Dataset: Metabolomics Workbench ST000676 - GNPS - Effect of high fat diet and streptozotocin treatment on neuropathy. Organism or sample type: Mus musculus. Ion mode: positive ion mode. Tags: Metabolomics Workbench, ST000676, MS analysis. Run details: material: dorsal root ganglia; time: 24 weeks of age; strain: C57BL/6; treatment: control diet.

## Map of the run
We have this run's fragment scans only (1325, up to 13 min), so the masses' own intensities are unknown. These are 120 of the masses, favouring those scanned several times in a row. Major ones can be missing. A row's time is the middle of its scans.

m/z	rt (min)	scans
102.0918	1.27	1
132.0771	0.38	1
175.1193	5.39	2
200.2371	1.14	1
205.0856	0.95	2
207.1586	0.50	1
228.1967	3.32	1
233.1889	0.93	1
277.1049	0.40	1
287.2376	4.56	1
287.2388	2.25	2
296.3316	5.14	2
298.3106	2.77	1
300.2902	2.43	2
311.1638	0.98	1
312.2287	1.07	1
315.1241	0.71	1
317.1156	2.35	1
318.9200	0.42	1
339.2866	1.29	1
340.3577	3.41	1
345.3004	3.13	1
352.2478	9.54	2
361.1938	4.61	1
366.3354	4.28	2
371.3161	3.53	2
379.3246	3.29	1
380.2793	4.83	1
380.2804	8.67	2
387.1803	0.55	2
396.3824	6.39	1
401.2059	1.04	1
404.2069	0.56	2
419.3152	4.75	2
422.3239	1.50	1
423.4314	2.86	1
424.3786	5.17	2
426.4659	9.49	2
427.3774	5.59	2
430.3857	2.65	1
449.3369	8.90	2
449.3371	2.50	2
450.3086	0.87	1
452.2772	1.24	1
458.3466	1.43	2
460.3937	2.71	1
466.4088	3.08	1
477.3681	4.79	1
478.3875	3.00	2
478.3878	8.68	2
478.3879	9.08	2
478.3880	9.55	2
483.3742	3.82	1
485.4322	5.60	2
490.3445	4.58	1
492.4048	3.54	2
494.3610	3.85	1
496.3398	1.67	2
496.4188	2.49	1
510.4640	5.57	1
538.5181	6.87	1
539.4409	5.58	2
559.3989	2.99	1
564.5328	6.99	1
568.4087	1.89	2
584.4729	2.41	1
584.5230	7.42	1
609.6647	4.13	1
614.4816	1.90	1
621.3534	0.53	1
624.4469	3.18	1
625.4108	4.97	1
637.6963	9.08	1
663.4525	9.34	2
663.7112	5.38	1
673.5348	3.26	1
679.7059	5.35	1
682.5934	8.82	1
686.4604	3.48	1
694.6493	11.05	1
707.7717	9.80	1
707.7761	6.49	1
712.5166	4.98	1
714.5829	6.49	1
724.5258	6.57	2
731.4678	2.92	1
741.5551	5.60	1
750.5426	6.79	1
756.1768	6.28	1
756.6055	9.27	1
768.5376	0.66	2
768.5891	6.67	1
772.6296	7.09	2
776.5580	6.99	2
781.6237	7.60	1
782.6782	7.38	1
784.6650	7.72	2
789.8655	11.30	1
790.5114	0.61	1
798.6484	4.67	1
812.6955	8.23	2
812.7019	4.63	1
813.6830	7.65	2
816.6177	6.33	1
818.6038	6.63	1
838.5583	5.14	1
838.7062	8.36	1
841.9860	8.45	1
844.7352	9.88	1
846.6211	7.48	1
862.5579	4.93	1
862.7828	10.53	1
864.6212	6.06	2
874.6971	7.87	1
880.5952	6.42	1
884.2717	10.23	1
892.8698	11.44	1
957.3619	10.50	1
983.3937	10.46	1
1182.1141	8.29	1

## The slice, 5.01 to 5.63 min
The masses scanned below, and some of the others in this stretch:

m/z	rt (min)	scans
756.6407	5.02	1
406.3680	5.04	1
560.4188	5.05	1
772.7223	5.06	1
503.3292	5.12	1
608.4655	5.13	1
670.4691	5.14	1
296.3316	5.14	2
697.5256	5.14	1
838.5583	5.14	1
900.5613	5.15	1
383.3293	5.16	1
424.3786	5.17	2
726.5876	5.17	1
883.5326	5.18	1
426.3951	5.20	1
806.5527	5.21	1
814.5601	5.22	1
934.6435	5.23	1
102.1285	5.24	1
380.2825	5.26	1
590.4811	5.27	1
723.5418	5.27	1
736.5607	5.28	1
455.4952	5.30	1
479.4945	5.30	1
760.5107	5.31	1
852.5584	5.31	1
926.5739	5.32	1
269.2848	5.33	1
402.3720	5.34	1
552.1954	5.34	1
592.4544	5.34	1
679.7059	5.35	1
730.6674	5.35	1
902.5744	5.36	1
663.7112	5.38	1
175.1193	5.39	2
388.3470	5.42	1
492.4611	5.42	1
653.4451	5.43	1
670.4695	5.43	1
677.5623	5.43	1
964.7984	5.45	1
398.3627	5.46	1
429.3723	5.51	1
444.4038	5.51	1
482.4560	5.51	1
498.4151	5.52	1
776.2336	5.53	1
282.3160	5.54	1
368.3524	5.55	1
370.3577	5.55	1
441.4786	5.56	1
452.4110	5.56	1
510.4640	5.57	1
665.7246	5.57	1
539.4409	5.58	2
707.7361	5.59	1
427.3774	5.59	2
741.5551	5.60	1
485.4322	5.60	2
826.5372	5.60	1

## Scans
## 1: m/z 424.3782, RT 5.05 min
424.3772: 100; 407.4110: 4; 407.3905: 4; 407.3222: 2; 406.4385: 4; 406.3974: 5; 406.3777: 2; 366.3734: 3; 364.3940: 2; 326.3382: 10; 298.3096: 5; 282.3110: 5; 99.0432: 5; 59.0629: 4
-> Ion formula probably C26H50NO3+. A better scan would help confirm this.

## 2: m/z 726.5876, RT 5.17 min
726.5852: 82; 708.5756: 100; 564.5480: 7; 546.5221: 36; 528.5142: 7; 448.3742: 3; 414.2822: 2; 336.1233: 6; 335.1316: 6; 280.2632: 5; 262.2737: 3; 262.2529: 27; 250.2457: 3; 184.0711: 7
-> Ion formula C42H80NO8+; adduct and structure open. Class: Sphingolipids.
Annotated peaks:
  262.2529 = C18H32N+
  280.2632 = C18H34NO+
  528.5142 = C36H66NO+
  546.5221 = C36H68NO2+
  708.5756 = C42H78NO7+
  726.5852 = C42H80NO8+ precursor

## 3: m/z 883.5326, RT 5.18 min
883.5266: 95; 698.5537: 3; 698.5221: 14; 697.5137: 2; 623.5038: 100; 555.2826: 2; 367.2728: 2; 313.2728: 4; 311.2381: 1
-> Likely formula C47H79O13P ([M+H]+, ion C47H80O13P+).

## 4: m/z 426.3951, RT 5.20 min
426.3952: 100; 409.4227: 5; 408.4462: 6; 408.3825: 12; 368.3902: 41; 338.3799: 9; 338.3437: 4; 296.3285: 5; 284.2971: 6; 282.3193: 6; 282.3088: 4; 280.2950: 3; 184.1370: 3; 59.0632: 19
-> Ion formula C26H52NO3+; adduct and structure open. A better scan would help confirm this.
Annotated peaks:
  338.3437 = C22H44NO+
  338.3799 = C23H48N+
  368.3902 = C24H50NO+
  408.3825 = C26H50NO2+
  426.3952 = C26H52NO3+ precursor

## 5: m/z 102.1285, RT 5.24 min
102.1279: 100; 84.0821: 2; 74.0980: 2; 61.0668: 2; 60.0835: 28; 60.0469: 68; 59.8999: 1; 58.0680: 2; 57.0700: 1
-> Ion formula probably C6H16N+.

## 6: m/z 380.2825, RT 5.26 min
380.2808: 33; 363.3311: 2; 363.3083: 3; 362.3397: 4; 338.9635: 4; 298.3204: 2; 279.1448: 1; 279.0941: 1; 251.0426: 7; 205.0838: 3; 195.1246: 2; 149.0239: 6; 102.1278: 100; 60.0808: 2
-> Ranked ion formulas (unconfirmed): C19H42NO4S+, score 0.18. By mass alone: 102.1278 C6H16N+.

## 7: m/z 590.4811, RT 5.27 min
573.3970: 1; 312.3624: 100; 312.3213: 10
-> Ion formula C33H68NO5S+; adduct and structure open. A better scan would help confirm this.
Annotated peaks:
  312.3624 = C21H46N+

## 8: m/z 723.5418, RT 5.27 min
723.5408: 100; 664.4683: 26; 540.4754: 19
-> Tentatively the lipid SM 34:2;O2 (C39H77N2O6P, [M+Na]+).
Annotated peaks:
  664.4683 = C36H68NNaO6P+
  723.5408 = C39H77N2NaO6P+ precursor

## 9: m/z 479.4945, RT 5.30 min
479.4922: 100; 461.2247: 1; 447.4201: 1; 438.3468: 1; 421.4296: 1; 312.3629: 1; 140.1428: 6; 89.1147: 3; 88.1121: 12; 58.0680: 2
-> Ion formula probably C31H63N2O+.
Annotated peaks:
  88.1121 = C5H14N+
  140.1428 = C9H18N+
  312.3629 = C21H46N+
  479.4922 = C31H63N2O+ precursor

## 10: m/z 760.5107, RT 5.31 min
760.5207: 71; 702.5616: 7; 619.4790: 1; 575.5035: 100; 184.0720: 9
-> Ion formula C40H75NO10P+; adduct and structure open.
Annotated peaks:
  575.5035 = C37H67O4+
  760.5207 = C40H75NO10P+ precursor

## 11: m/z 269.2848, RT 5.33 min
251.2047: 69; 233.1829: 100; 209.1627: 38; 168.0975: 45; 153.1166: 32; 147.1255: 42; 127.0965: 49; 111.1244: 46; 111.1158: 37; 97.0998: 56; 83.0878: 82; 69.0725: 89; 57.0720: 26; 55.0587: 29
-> Ion formula probably C18H37O+. A better scan would help confirm this.

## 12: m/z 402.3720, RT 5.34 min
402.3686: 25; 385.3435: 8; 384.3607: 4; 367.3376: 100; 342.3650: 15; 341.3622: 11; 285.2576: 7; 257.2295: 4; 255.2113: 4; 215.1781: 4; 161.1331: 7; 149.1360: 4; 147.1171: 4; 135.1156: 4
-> Ion formula C27H48NO+; adduct and structure open. Class: Steroids and steroid derivatives. A better scan would help confirm this.
Annotated peaks:
  147.1171 = C11H15+
  161.1331 = C12H17+
  285.2576 = C21H33+
  367.3376 = C27H43+
  402.3686 = C27H48NO+ precursor

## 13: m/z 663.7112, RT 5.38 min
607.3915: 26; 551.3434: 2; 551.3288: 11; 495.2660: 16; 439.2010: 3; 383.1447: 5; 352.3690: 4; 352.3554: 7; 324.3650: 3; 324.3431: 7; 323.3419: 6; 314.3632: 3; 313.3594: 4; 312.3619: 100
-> Ion formula probably C44H91N2O+.
Annotated peaks:
  312.3619 = C21H46N+
  323.3419 = C21H43N2+
  352.3554 = C23H46NO+

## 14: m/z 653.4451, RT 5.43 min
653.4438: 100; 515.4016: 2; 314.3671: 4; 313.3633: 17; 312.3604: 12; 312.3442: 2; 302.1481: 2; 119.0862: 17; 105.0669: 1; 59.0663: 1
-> Ion formula probably C40H61O7+. This ion alone may not settle the call.

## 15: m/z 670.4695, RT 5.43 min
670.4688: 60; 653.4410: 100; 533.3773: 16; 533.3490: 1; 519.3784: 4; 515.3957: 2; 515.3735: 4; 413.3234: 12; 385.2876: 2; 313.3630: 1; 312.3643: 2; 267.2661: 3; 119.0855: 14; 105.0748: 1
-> Likely formula C40H60O7 ([M+NH4]+, ion C40H64NO7+).
Annotated peaks:
  119.0855 = C9H11+
  515.3735 = C32H51O5+
  653.4410 = C40H61O7+
  670.4688 = C40H64NO7+ precursor

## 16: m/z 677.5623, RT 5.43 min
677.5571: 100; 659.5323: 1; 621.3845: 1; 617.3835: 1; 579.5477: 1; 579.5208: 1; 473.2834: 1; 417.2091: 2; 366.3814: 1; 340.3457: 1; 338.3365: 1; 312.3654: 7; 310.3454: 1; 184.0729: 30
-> Probably SM 32:0;O2, C37H77N2O6P, as [M+H]+. A better scan would help confirm this.
Annotated peaks:
  184.0729 = C5H15NO4P+
  579.5477 = C36H71N2O3+
  677.5571 = C37H78N2O6P+ precursor

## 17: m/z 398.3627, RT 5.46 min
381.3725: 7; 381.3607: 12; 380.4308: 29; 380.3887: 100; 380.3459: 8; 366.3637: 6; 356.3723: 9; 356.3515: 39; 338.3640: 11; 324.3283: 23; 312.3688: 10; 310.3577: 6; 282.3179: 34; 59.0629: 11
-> Ion formula C24H48NO3+; adduct and structure open. A better scan would help confirm this.

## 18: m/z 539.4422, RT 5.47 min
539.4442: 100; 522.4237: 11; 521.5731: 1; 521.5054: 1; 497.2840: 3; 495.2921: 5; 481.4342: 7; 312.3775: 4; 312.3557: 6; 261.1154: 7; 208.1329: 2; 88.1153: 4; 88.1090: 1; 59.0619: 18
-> Ion formula C31H59N2O5+; adduct and structure open. This ion alone may not settle the call.

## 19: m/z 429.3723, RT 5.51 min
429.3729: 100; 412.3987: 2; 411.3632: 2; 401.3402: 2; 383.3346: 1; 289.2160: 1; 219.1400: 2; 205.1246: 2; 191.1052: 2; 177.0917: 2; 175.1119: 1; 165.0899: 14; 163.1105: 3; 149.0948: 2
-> Ion formula C29H49O2+; adduct and structure open. A better scan would help confirm this.

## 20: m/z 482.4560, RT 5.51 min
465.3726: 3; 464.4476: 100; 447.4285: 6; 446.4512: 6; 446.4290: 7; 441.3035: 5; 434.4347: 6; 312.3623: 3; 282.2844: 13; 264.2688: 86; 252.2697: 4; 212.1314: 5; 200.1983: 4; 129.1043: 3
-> Tentatively the lipid Cer 30:1;O2 (C30H59NO3, [M+H]+). A better scan would help confirm this.
Annotated peaks:
  252.2697 = C17H34N+
  264.2688 = C18H34N+
  434.4347 = C29H56NO+
  464.4476 = C30H58NO2+

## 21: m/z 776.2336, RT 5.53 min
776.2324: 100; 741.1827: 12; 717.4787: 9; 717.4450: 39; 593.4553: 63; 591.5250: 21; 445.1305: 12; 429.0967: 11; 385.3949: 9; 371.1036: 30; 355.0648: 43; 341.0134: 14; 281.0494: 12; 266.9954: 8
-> Likely siloxane background ion. A better scan would help confirm this.

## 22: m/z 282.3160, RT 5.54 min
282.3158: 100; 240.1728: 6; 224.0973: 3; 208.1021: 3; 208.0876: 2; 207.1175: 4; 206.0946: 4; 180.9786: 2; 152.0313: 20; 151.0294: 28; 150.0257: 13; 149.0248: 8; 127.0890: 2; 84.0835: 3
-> Ion formula C19H40N+; adduct and structure open. Possibly formed in the source.

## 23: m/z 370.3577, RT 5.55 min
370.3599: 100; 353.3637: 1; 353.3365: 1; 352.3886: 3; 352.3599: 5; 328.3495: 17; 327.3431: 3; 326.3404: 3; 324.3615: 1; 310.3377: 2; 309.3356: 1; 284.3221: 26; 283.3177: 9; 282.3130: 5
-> Ion formula probably C23H46NO2+. What was isolated is the M+2 isotope of that ion.

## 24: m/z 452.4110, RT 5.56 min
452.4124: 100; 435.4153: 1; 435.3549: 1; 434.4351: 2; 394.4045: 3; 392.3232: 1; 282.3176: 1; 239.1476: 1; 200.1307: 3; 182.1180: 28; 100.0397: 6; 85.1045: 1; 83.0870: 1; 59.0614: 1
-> Ranked ion formulas (unconfirmed): C28H54NO3+, score 0.68. Top candidate: [M+H]+ of C28H53NO3. If C28H54NO3+: assigned ions: 394.4045 C26H52NO+, 182.1180 C10H16NO2+, 100.0397 C4H6NO2+.

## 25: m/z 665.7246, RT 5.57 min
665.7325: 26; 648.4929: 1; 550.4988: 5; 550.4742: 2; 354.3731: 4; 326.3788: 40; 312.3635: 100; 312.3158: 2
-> Ranked ion formulas (unconfirmed): C44H93N2O+, score 0.20.

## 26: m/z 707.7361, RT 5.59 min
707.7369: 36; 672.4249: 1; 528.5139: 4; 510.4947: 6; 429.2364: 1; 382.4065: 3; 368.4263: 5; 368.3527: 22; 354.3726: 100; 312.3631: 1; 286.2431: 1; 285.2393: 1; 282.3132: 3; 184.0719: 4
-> Possibly a dimer of the ion at 354.3726. Ranked ion formulas (unconfirmed): C46H95N2O2+, score 0.49.

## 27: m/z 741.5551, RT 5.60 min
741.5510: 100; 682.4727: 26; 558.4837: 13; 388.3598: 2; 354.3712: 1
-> Ion formula C39H79N2NaO7P+; adduct and structure open.

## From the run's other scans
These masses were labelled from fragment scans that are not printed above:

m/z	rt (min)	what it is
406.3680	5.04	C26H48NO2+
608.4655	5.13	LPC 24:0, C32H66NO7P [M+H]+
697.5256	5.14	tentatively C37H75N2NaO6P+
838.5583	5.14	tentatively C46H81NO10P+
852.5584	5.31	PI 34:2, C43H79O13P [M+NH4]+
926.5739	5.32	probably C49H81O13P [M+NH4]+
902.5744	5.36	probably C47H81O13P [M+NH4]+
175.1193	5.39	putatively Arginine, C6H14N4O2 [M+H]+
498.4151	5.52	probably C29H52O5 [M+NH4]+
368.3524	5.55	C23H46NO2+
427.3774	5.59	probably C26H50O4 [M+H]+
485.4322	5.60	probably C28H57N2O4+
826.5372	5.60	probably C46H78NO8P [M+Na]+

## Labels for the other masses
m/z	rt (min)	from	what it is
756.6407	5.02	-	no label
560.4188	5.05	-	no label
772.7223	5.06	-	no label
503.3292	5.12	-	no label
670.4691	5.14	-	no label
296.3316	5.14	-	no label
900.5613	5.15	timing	probably [M+NH4]+ of the molecule that gives 883.5326 (C47H79O13P)
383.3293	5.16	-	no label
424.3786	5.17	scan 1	tentatively C26H50NO3+
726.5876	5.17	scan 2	C42H80NO8+
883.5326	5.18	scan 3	probably C47H79O13P [M+H]+
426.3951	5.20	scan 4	probably C26H52NO3+
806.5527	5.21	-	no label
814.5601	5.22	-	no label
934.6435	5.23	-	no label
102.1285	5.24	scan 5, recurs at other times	tentatively C6H16N+ (perhaps background, or a peak's tail)
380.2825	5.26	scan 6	no label
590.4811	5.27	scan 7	probably C33H68NO5S+
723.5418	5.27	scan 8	tentatively SM 34:2;O2, C39H77N2O6P [M+Na]+
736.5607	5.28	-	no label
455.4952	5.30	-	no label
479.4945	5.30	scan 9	tentatively C31H63N2O+
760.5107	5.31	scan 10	C40H75NO10P+
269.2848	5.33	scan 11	tentatively C18H37O+
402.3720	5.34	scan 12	probably C27H48NO+
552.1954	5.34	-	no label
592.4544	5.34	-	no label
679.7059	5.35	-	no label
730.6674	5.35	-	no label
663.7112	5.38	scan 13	tentatively C44H91N2O+
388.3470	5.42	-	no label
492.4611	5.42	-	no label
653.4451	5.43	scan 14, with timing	probably [M+H]+ of the molecule that gives 670.4695 (C40H60O7)
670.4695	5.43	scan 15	probably C40H60O7 [M+NH4]+
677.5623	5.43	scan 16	likely SM 32:0;O2, C37H77N2O6P [M+H]+
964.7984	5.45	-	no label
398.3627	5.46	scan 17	probably C24H48NO3+
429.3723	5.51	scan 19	probably C29H49O2+
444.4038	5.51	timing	probably [M+NH4]+ of the molecule that gives 427.3774 (C26H50O4)
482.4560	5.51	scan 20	tentatively Cer 30:1;O2, C30H59NO3 [M+H]+
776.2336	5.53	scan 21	probably a siloxane background ion
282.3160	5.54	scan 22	probably C19H40N+
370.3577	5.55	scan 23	perhaps an isotope peak of C23H46NO2+
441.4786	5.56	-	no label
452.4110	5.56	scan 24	no label
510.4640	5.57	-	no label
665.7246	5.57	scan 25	no label
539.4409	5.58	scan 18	probably C31H59N2O5+
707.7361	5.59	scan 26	no label
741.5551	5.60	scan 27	probably C39H79N2NaO7P+

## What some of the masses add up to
- At 5.18 min, 2 masses probably come from one molecule, C47H79O13P: 883.5326 [M+H]+ and 900.5613 [M+NH4]+.
- At 5.43 min, 2 masses probably come from one molecule, C40H60O7: 670.4695 [M+NH4]+ and 653.4451 [M+H]+.
- At 5.59 min, 2 masses probably come from one molecule, C26H50O4: 427.3774 [M+H]+ and 444.4038 [M+NH4]+.